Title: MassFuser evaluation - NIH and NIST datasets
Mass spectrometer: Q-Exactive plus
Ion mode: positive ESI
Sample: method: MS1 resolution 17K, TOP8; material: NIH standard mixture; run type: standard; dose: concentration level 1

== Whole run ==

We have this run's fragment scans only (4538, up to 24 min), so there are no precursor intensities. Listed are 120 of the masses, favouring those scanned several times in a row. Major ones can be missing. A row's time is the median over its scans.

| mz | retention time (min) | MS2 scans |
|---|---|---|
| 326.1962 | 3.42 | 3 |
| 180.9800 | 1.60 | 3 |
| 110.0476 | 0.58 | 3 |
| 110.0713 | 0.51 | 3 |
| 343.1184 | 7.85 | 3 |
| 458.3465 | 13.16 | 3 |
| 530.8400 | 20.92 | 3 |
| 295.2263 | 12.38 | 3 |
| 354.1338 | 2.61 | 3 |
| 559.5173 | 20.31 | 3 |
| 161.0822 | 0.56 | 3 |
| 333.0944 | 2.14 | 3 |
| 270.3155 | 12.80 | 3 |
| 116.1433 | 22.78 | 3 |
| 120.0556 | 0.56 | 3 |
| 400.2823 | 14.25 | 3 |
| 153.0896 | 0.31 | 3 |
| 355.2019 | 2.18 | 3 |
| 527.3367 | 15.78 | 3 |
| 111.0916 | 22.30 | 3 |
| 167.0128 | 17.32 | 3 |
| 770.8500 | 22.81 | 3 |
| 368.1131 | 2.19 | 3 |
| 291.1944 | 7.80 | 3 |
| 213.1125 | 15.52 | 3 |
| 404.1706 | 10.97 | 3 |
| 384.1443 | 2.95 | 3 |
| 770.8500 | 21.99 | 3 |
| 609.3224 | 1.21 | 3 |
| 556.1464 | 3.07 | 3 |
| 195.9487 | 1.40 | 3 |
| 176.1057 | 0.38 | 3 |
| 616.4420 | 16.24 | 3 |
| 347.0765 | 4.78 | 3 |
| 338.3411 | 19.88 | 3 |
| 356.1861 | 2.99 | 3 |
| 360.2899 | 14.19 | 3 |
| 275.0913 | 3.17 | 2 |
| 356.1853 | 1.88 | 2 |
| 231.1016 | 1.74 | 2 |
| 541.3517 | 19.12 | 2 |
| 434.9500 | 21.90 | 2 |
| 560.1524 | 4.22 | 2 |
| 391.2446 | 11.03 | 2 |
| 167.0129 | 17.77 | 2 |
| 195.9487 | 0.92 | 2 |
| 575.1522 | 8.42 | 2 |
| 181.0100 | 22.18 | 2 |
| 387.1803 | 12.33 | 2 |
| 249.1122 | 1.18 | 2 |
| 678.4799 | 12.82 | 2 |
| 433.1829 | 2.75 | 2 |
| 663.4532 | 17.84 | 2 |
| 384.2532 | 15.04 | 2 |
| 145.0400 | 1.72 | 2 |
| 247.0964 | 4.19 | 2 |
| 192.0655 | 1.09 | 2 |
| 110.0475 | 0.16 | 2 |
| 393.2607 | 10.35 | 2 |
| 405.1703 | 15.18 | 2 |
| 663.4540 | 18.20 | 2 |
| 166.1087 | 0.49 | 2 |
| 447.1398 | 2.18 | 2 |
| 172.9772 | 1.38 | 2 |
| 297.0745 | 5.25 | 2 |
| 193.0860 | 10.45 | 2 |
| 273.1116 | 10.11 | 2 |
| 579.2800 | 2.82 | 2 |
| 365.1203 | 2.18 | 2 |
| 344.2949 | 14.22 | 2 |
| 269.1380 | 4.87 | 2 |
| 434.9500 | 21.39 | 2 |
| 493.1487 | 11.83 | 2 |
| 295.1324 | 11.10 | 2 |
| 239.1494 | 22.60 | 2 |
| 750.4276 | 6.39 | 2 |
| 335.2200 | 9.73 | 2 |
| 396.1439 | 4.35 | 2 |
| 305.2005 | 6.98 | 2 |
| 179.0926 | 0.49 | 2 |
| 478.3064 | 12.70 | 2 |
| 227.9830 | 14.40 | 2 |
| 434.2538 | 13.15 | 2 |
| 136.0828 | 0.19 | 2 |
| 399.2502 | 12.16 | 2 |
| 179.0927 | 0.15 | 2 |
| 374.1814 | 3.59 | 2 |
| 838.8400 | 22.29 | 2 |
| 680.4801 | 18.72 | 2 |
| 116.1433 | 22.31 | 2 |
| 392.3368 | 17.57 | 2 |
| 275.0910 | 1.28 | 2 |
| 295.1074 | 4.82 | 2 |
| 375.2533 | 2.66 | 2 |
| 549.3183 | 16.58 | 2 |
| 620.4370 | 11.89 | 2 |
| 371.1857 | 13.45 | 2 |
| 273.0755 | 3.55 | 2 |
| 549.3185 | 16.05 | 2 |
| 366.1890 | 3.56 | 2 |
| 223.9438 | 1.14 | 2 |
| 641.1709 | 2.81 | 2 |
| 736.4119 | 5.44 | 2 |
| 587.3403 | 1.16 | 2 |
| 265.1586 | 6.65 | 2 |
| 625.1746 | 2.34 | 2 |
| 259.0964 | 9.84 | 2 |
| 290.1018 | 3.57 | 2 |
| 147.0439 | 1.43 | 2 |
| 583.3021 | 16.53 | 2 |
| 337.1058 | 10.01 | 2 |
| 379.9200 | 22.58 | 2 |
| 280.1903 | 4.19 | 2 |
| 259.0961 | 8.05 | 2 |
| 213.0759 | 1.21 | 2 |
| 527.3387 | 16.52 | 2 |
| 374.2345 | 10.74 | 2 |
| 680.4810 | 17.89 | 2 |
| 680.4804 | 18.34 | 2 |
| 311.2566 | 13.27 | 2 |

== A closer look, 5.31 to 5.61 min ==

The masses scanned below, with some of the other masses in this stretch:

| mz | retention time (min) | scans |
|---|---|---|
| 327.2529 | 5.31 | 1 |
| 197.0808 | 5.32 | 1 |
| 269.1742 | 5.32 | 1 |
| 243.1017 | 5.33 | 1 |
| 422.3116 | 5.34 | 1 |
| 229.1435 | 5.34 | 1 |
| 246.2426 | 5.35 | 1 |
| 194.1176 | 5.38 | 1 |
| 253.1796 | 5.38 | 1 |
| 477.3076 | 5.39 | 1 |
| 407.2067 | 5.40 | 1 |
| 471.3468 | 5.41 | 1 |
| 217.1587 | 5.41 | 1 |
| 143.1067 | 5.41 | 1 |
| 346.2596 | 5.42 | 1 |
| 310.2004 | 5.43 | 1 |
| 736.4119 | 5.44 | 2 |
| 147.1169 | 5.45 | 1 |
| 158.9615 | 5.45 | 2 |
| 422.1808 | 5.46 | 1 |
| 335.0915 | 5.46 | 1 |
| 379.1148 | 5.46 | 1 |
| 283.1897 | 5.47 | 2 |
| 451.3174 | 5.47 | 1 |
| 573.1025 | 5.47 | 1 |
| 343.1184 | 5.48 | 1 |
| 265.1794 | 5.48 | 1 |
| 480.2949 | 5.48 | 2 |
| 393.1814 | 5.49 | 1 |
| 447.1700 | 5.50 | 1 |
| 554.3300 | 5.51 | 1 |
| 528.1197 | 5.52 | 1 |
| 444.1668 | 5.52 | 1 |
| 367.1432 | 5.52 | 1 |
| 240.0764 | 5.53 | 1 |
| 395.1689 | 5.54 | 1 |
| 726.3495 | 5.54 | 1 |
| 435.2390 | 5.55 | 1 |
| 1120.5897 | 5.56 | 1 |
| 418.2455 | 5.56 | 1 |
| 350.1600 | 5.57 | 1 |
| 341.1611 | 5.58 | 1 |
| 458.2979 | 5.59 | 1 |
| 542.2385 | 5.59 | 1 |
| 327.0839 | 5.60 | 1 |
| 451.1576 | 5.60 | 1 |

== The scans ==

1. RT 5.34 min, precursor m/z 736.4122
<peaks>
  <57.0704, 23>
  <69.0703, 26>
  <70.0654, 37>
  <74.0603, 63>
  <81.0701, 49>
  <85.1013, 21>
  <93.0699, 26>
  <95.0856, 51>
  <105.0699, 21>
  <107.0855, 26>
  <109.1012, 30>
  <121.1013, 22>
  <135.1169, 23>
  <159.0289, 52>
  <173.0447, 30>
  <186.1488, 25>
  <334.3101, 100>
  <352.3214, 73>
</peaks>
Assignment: Best ion formula, uncertain: C35H62NO15+. Estimated probability 0.80.
Peak formulas, by exact mass:
  352.3214 C22H42NO2+
  334.3101 C22H40NO+
  186.1488 C10H20NO2+
  173.0447 C7H9O5+
  159.0289 C6H7O5+
  135.1169 C10H15+
  121.1013 C9H13+
  109.1012 C8H13+
  107.0855 C8H11+
  105.0699 C8H9+
  95.0856 C7H11+
  93.0699 C7H9+
  85.1013 C6H13+
  81.0701 C6H9+
  74.0603 C3H8NO+
  70.0654 C4H8N+
  69.0703 C5H9+
  57.0704 C4H9+

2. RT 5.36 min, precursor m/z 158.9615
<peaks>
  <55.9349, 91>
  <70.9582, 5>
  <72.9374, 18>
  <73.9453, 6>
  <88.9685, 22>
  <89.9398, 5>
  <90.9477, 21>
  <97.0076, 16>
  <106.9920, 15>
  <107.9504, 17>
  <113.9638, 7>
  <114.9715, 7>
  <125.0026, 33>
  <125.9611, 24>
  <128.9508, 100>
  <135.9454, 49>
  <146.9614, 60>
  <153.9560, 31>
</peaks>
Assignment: Likely salt cluster ion. Estimated probability 0.80.

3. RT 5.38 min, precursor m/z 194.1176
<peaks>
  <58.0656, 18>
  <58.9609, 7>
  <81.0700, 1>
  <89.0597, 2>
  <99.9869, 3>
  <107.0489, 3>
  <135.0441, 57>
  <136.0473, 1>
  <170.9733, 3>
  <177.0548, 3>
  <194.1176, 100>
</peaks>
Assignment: [M]+ of C11H16NO2; best candidate, uncertain: (4-carboxyphenyl)methyl-trimethylazanium, C[N+](C)(C)Cc1ccc(C(=O)O)cc1. Estimated probability 0.55.
Peak formulas, by exact mass:
  194.1176 precursor
  135.0441 C8H7O2+ (C3H9N lost)
  107.0489 C7H7O+ (C4H9NO lost)
  58.0656 C3H8N+
Candidates for C11H16NO2 [M]+, with the chance of each:
  (4-carboxyphenyl)methyl-trimethylazanium, C[N+](C)(C)Cc1ccc(C(=O)O)cc1: 0.55
  (3-carboxyphenyl)methyl-trimethylazanium, C[N+](C)(C)Cc1cccc(C(=O)O)c1: 0.06
  none of these: 0.39

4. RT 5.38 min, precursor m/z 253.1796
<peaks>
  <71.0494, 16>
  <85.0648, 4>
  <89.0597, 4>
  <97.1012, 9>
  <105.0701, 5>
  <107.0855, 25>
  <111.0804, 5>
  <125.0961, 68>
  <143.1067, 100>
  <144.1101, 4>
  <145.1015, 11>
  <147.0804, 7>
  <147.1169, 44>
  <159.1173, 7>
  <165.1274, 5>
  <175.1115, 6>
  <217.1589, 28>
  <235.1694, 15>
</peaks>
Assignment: C15H25O3+; most likely C15H24O3 as [M+H]+. No structure assigned. Estimated probability 0.79.
Peak formulas, by exact mass:
  235.1694 C15H23O2+ (H2O lost)
  217.1589 C15H21O+ (2 H2O lost)
  175.1115 C12H15O+
  165.1274 C11H17O+ (C4H8O2 lost)
  159.1173 C12H15+
  147.1169 C11H15+
  143.1067 C8H15O2+
  125.0961 C8H13O+
  111.0804 C7H11O+
  107.0855 C8H11+
  105.0701 C8H9+
  97.1012 C7H13+
  85.0648 C5H9O+
  71.0494 C4H7O+

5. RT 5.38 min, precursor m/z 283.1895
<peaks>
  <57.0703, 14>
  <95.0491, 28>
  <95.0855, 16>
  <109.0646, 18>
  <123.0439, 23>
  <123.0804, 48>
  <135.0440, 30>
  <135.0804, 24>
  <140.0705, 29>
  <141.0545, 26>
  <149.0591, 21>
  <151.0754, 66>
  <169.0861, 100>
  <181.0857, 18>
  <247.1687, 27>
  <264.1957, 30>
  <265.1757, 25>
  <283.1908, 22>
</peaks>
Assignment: C16H27O4+; most likely C16H26O4 as [M+H]+. No structure assigned. Estimated probability 0.76.
Peak formulas, by exact mass:
  283.1908 precursor
  247.1687 C16H23O2+ (2 H2O lost)
  181.0857 C10H13O3+
  169.0861 C9H13O3+
  151.0754 C9H11O2+
  149.0591 C9H9O2+
  141.0545 C7H9O3+
  135.0804 C9H11O+
  135.0440 C8H7O2+
  123.0804 C8H11O+
  123.0439 C7H7O2+
  109.0646 C7H9O+
  95.0855 C7H11+
  95.0491 C6H7O+
  57.0703 C4H9+
Candidates for C16H26O4 [M+H]+, with the chance of each:
  Pholiotone A, CCCCCCC(O)CC1CC2=C(O1)C(O)CCC2=O: 0.07
  CCCCCCC(O)C1CCC2=C(O1)C(O)CCC2=O: 0.06
  Pholiotone B, CCCCCCC(O)CC1CC2=C(CCC(O)C2=O)O1: 0.06
  CCCCCC(O)CC1CCC2=C(O1)C(O)CCC2=O: 0.03
  none of these: 0.78

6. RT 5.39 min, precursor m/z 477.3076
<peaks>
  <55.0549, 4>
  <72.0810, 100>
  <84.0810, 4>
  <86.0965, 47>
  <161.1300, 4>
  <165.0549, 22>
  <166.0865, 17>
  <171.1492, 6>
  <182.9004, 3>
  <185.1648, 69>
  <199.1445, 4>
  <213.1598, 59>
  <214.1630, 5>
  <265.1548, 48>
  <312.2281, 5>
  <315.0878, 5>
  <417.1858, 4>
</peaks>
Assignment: C25H41N4O5+; most likely C25H40N4O5 as [M+H]+. No structure assigned. Estimated probability 0.98.
Peak formulas, by exact mass:
  312.2281 C16H30N3O3+
  265.1548 C14H21N2O3+
  213.1598 C11H21N2O2+
  199.1445 C10H19N2O2+
  185.1648 C10H21N2O+
  171.1492 C9H19N2O+
  166.0865 C9H12NO2+
  165.0549 C9H9O3+
  86.0965 C5H12N+
  84.0810 C5H10N+
  72.0810 C4H10N+
  55.0549 C4H7+
Candidates for C25H40N4O5 [M+H]+, with the chance of each:
  CCC(C)C(N)C(=O)NC(C(=O)NC(C(=O)NC(Cc1ccccc1)C(=O)O)C(C)C)C(C)C (in silico): 0.19
  CC(C)CC(N)C(=O)NC(C(=O)NC(C(=O)NC(Cc1ccccc1)C(=O)O)C(C)C)C(C)C (in silico): 0.03
  none of these: 0.78

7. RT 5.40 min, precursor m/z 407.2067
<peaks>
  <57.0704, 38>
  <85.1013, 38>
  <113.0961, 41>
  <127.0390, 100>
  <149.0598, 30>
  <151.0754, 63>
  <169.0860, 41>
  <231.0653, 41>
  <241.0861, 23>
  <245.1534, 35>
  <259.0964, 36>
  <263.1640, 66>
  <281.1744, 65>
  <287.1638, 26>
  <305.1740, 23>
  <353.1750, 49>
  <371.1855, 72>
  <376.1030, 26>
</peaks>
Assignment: C22H31O7+; most likely C22H30O7 as [M+H]+. No structure assigned. Estimated probability 0.93.
Peak formulas, by exact mass:
  371.1855 C22H27O5+ (2 H2O lost)
  353.1750 C22H25O4+ (3 H2O lost)
  305.1740 C18H25O4+
  287.1638 C18H23O3+
  281.1744 C16H25O4+
  263.1640 C16H23O3+
  259.0964 C15H15O4+
  245.1534 C16H21O2+
  231.0653 C13H11O4+
  169.0860 C9H13O3+
  151.0754 C9H11O2+
  149.0598 C9H9O2+
  127.0390 C6H7O3+
  113.0961 C7H13O+
  85.1013 C6H13+
  57.0704 C4H9+
Candidates for C22H30O7 [M+H]+, with the chance of each:
  Trichopsistide B, CCCCCCC1OC23CCC(O)C4(O)Oc5cc(C)oc(=O)c5C(CC1O2)C34: 0.17
  none of these: 0.83

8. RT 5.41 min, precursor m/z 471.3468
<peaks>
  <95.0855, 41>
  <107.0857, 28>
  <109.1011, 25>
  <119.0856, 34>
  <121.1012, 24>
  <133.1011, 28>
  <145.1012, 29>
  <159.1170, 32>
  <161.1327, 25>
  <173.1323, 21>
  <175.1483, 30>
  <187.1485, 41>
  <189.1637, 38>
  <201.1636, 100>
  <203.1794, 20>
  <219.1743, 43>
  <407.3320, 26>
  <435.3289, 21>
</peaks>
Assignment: C30H47O4+; most likely C30H46O4 as [M+H]+. No structure assigned. Estimated probability 0.82. Likely class: Prenol lipids.
Peak formulas, by exact mass:
  407.3320 C29H43O+ (CH2O2 + H2O lost)
  219.1743 C15H23O+
  203.1794 C15H23+
  201.1636 C15H21+
  189.1637 C14H21+
  187.1485 C14H19+
  175.1483 C13H19+
  173.1323 C13H17+
  161.1327 C12H17+
  159.1170 C12H15+
  145.1012 C11H13+
  133.1011 C10H13+
  121.1012 C9H13+
  119.0856 C9H11+
  109.1011 C8H13+
  107.0857 C8H11+
  95.0855 C7H11+
Candidates, with the chance of each:
  CC1(C)CCC2(C(=O)O)CCC3(C)C(=CCC4C5(C)CCC(=O)C(C)(CO)C5CCC43C)C2C1 as [M+H]+: 0.08
  C=C(C)C1CCC2(C(=O)O)CCC3(C)C(CCC4C5(C)CCC(=O)C(C)(C)C5C(O)CC43C)C12 as [M+H]+: 0.07
  Asiatic Acid, CC1CCC2(C(=O)O)CCC3(C)C(=CCC4C5(C)CC(O)C(O)C(C)(CO)C5CCC43C)C2C1C as [M+H-H2O]+: 0.03
  none of these: 0.82

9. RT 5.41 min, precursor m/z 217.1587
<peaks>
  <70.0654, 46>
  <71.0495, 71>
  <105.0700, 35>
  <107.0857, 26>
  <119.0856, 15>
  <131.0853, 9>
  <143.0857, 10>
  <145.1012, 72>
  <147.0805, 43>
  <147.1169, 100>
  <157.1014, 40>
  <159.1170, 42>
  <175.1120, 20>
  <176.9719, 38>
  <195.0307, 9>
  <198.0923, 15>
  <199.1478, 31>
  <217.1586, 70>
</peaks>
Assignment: Comes out with scan 4, and the two masses fit one molecule, C15H24O3, as [M+H]+ there and [M+H-2H2O]+ here. Without that clue: Mass differences fit H2O to 199.1478, C3H6 to 175.1120. By mass alone: 159.1170 C12H15+, 157.1014 C12H13+, 147.1169 C11H15+, 145.1012 C11H13+, 143.0857 C11H11+, 131.0853 C10H11+, 119.0856 C9H11+, 107.0857 C8H11+, 105.0700 C8H9+, 71.0495 C4H7O+.

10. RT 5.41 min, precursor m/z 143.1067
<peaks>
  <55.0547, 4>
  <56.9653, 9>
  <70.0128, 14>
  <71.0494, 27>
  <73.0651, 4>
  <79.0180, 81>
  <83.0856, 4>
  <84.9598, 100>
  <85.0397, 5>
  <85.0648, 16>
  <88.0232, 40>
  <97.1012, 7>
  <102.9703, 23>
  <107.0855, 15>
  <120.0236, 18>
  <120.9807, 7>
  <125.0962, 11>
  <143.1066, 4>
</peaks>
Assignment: Composition C8H15O2+; not identified further. Much of the strong signal is not assigned to this ion.

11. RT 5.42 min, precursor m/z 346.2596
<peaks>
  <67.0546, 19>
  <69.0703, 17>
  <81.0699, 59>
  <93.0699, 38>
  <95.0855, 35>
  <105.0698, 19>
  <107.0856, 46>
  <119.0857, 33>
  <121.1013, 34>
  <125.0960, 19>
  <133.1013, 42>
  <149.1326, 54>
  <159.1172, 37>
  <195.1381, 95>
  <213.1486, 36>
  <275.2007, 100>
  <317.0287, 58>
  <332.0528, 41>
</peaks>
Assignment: C18H36NO5+; most likely C18H32O5 as [M+NH4]+. No structure assigned. Estimated probability 0.94. Likely class: Fatty Acyls.
Peak formulas, by exact mass:
  275.2007 C18H27O2+
  213.1486 C12H21O3+
  159.1172 C12H15+
  149.1326 C11H17+
  133.1013 C10H13+
  125.0960 C8H13O+
  121.1013 C9H13+
  119.0857 C9H11+
  107.0856 C8H11+
  105.0698 C8H9+
  95.0855 C7H11+
  93.0699 C7H9+
  81.0699 C6H9+
  69.0703 C5H9+
  67.0546 C5H7+

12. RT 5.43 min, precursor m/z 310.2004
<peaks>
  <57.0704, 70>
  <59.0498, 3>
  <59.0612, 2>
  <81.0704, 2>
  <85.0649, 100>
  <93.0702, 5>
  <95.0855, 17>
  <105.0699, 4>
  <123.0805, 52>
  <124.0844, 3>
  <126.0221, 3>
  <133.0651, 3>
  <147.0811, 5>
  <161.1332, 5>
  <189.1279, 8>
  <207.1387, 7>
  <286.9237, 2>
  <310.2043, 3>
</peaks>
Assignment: Formula candidates: C17H28NO4+, score 0.60. Assuming C17H28NO4+: fragments: 207.1387 C13H19O2+, 189.1279 C13H17O+, 161.1332 C12H17+, 147.0811 C10H11O+, 123.0805 C8H11O+, 95.0855 C7H11+, 93.0702 C7H9+, 85.0649 C5H9O+, 57.0704 C4H9+.

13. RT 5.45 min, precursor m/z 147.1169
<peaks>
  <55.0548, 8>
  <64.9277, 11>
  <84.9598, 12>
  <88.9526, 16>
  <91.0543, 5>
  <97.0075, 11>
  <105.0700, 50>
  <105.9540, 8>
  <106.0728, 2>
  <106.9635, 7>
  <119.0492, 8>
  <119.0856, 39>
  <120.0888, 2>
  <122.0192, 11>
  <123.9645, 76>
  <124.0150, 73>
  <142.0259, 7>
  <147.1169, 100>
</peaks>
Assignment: Composition C11H15+; not identified further. Possibly formed in the source. Much of the strong signal is not assigned to this ion.

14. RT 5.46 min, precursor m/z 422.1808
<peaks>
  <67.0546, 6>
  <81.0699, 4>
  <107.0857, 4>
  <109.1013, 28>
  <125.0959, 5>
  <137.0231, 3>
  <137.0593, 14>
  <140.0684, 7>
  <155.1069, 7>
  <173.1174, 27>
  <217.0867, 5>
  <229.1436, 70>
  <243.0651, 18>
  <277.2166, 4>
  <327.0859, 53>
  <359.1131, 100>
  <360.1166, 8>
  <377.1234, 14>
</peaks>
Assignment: C21H28NO8+; most likely C21H24O8 as [M+NH4]+. No structure assigned. Estimated probability 0.78.
Peak formulas, by exact mass:
  377.1234 C19H21O8+ (C2H7N lost)
  359.1131 C19H19O7+
  327.0859 C18H15O6+
  243.0651 C14H11O4+
  229.1436 C12H21O4+
  217.0867 C13H13O3+
  173.1174 C9H17O3+
  155.1069 C9H15O2+
  137.0593 C8H9O2+
  125.0959 C8H13O+
  109.1013 C8H13+
  107.0857 C8H11+
  81.0699 C6H9+
  67.0546 C5H7+

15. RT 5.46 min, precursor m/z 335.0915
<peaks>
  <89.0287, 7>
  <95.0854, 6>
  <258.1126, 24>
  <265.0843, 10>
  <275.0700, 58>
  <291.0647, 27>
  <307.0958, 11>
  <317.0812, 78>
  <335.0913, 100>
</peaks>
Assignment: C20H15O5+; most likely C20H14O5 as [M+H]+. No structure assigned. Estimated probability 0.81.
Peak formulas, by exact mass:
  335.0913 precursor
  317.0812 C20H13O4+ (H2O lost)
  307.0958 C19H15O4+ (CO lost)
  291.0647 C18H11O4+ (C2H4O lost)
  275.0700 C18H11O3+ (C2H4O2 lost)

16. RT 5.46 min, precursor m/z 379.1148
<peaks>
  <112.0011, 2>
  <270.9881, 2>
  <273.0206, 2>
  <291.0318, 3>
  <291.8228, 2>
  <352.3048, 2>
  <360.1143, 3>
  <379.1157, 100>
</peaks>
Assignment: Best ion formula, uncertain: C20H20NaO6+.

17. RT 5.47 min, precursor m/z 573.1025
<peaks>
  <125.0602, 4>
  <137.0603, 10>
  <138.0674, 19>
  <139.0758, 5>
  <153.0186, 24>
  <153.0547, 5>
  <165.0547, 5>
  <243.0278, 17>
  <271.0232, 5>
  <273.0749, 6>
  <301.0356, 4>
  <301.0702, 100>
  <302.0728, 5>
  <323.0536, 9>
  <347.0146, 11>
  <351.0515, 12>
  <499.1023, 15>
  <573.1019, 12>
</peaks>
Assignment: Best ion formula, uncertain: C30H21O12+. Estimated probability 0.71.
Peak formulas, by exact mass:
  573.1019 precursor
  499.1023 C28H19O9+ (C2H2O3 lost)
  351.0515 C19H11O7+
  323.0536 C18H11O6+
  301.0702 C16H13O6+
  301.0356 C15H9O7+
  273.0749 C15H13O5+
  243.0278 C13H7O5+
  165.0547 C9H9O3+
  153.0547 C8H9O3+
  153.0186 C7H5O4+
  138.0674 C8H10O2+•
  137.0603 C8H9O2+
  125.0602 C7H9O2+

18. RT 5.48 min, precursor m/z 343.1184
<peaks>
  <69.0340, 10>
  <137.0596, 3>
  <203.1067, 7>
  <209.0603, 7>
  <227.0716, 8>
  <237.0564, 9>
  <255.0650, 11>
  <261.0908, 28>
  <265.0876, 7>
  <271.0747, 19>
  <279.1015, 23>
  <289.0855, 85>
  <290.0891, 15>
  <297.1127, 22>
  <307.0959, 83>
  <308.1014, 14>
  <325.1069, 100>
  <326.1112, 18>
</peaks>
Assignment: Formula C19H18O6 ([M+H]+), rings plus double bonds: 11. No structure assigned.
Peak formulas, by exact mass:
  325.1069 C19H17O5+ (H2O lost)
  307.0959 C19H15O4+ (2 H2O lost)
  297.1127 C18H17O4+ (CH2O2 lost)
  289.0855 C19H13O3+ (3 H2O lost)
  279.1015 C18H15O3+ (CH2O2 + H2O lost)
  271.0747 C19H11O2+
  261.0908 C18H13O2+
  255.0650 C15H11O4+ (C4H8O2 lost)
  209.0603 C14H9O2+
  203.1067 C13H15O2+
  69.0340 C4H5O+

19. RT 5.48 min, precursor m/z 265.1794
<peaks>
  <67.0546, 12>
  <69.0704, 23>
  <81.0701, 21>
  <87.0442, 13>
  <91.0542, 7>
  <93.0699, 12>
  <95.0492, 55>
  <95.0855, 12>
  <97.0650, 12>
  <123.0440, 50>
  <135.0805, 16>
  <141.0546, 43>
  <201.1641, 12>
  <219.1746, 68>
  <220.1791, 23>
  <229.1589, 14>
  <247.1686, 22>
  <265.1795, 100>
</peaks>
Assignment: Appears at about the same time as scan 5, and the two masses fit one molecule, C16H26O4, as [M+H]+ there and [M+H-H2O]+ here. That would make the ion C16H25O3+.
Peak formulas, by exact mass:
  265.1795 precursor
  247.1686 C16H23O2+ (H2O lost)
  229.1589 C16H21O+ (2 H2O lost)
  219.1746 C15H23O+ (CH2O2 lost)
  201.1641 C15H21+ (CH2O2 + H2O lost)
  141.0546 C7H9O3+
  135.0805 C9H11O+
  123.0440 C7H7O2+
  97.0650 C6H9O+
  95.0855 C7H11+
  95.0492 C6H7O+
  93.0699 C7H9+
  91.0542 C7H7+
  87.0442 C4H7O2+
  81.0701 C6H9+
  69.0704 C5H9+
  67.0546 C5H7+

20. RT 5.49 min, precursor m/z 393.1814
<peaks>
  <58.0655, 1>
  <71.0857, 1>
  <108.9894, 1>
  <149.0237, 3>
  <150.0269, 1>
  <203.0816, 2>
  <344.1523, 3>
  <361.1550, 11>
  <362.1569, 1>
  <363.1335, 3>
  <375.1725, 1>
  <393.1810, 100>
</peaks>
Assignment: Formula only (level 4): C20H25FN2O5, [M+H]+.
Peak formulas, by exact mass:
  393.1810 precursor
  375.1725 C20H24FN2O4+ (H2O lost)
  363.1335 C18H20FN2O5+ (C2H6 lost)
  361.1550 C19H22FN2O4+ (CH4O lost)
  344.1523 C19H21FN2O3+•
  203.0816 C11H11N2O2+
  71.0857 C5H11+
  58.0655 C3H8N+

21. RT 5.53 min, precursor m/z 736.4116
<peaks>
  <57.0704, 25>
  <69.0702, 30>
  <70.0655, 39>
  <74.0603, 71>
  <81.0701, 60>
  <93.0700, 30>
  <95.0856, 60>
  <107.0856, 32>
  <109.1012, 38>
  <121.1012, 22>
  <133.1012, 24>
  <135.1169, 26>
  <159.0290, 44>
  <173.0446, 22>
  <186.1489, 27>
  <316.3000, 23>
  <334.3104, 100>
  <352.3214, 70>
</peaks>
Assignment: Best ion formula, uncertain: C35H62NO15+. Estimated probability 0.80.
Peak formulas, by exact mass:
  352.3214 C22H42NO2+
  334.3104 C22H40NO+
  316.3000 C22H38N+
  186.1489 C10H20NO2+
  173.0446 C7H9O5+
  159.0290 C6H7O5+
  135.1169 C10H15+
  133.1012 C10H13+
  121.1012 C9H13+
  109.1012 C8H13+
  107.0856 C8H11+
  95.0856 C7H11+
  93.0700 C7H9+
  81.0701 C6H9+
  74.0603 C3H8NO+
  70.0655 C4H8N+
  69.0702 C5H9+
  57.0704 C4H9+

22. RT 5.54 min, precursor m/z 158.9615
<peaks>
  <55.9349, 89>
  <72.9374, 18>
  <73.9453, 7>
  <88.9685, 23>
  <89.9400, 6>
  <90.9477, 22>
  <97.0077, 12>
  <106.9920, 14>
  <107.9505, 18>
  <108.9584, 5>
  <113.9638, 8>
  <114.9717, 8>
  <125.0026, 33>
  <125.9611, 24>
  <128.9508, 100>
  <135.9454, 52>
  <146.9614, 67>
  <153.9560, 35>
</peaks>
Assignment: Likely salt cluster ion. Estimated probability 0.80.

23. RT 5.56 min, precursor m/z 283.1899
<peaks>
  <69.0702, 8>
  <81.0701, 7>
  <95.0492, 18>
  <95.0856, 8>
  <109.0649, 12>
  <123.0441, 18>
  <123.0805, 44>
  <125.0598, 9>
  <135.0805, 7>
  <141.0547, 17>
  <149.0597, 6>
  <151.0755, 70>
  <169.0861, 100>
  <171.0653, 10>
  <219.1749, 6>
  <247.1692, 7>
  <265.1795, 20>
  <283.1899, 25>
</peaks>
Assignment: Composition C16H27O4+; not identified further. Estimated probability 1.00.
Peak formulas, by exact mass:
  283.1899 precursor
  265.1795 C16H25O3+ (H2O lost)
  247.1692 C16H23O2+ (2 H2O lost)
  219.1749 C15H23O+ (CH2O2 + H2O lost)
  171.0653 C8H11O4+
  169.0861 C9H13O3+
  151.0755 C9H11O2+
  149.0597 C9H9O2+
  141.0547 C7H9O3+
  135.0805 C9H11O+
  125.0598 C7H9O2+
  123.0805 C8H11O+
  123.0441 C7H7O2+
  109.0649 C7H9O+
  95.0856 C7H11+
  95.0492 C6H7O+
  81.0701 C6H9+
  69.0702 C5H9+

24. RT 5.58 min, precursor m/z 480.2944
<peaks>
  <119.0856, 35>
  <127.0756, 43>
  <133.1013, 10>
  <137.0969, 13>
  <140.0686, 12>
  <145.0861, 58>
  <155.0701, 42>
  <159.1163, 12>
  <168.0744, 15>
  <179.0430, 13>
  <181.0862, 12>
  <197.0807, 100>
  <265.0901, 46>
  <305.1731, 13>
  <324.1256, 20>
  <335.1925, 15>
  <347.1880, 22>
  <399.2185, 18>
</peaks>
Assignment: Composition C26H42NO7+; not identified further. This scan alone may not settle the call. Estimated probability 0.93.
Peak formulas, by exact mass:
  399.2185 C24H31O5+
  347.1880 C23H25NO2+•
  197.0807 C10H13O4+
  181.0862 C10H13O3+
  159.1163 C12H15+
  155.0701 C8H11O3+
  145.0861 C7H13O3+
  137.0969 C9H13O+
  133.1013 C10H13+
  127.0756 C7H11O2+
  119.0856 C9H11+

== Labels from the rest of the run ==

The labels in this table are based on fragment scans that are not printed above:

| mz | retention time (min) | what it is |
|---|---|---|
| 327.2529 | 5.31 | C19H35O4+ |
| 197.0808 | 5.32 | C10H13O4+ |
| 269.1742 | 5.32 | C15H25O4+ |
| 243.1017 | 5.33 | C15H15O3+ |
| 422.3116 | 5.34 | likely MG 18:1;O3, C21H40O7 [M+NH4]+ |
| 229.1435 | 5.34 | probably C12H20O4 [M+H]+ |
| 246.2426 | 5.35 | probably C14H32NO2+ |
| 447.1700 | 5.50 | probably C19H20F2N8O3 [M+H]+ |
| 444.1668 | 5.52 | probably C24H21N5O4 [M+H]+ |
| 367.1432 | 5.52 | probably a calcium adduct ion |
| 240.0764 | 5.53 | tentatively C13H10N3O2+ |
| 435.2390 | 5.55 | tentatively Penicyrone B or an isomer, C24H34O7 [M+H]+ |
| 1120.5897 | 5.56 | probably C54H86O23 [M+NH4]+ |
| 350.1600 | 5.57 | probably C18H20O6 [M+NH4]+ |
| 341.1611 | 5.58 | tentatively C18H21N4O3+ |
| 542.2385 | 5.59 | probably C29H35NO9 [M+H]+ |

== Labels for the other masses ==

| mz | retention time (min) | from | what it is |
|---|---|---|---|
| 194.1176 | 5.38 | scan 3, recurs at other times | tentatively (4-carboxyphenyl)methyl-trimethylazanium, C11H16NO2 [M]+, usually a lab contaminant (perhaps background, or a peak's tail) |
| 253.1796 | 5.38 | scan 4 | probably C15H24O3 [M+H]+ |
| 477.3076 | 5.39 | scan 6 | probably C25H40N4O5 [M+H]+ |
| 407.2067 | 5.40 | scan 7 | probably C22H30O7 [M+H]+ |
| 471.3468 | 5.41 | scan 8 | probably C30H46O4 [M+H]+ |
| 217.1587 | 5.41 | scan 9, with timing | probably [M+H-2H2O]+ of the molecule that gives 253.1796 (C15H24O3) |
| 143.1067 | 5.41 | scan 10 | probably C8H15O2+ (the spectrum may be mixed) |
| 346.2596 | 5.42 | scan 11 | probably C18H32O5 [M+NH4]+ |
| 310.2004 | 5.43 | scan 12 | unknown |
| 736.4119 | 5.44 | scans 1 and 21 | tentatively C35H62NO15+ |
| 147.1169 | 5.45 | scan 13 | probably C11H15+ (the spectrum may be mixed) |
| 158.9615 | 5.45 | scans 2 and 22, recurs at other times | probably a salt cluster ion (perhaps background, or a peak's tail) |
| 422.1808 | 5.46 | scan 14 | probably C21H24O8 [M+NH4]+ |
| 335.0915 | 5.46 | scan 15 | probably C20H14O5 [M+H]+ |
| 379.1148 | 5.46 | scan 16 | tentatively C20H20NaO6+ |
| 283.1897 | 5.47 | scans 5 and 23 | probably C16H26O4 [M+H]+ |
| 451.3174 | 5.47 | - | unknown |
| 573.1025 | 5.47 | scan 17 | tentatively C30H21O12+ |
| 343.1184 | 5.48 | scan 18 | probably C19H18O6 [M+H]+ |
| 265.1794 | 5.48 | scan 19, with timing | probably [M+H-H2O]+ of the molecule that gives 283.1897 (C16H26O4) |
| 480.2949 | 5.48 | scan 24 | probably C26H42NO7+ |
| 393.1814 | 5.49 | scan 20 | probably C20H25FN2O5 [M+H]+ |
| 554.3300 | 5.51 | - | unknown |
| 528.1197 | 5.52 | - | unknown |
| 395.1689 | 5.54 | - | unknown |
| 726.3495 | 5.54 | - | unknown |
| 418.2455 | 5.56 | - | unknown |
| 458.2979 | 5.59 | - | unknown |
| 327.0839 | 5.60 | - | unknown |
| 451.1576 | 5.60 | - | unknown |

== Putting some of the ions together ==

- At 5.38 min, 2 masses probably come from one molecule, C15H24O3: 253.1796 [M+H]+ and 217.1587 [M+H-2H2O]+.
- At 5.47 min, 2 masses probably come from one molecule, C16H26O4: 283.1897 [M+H]+ and 265.1794 [M+H-H2O]+.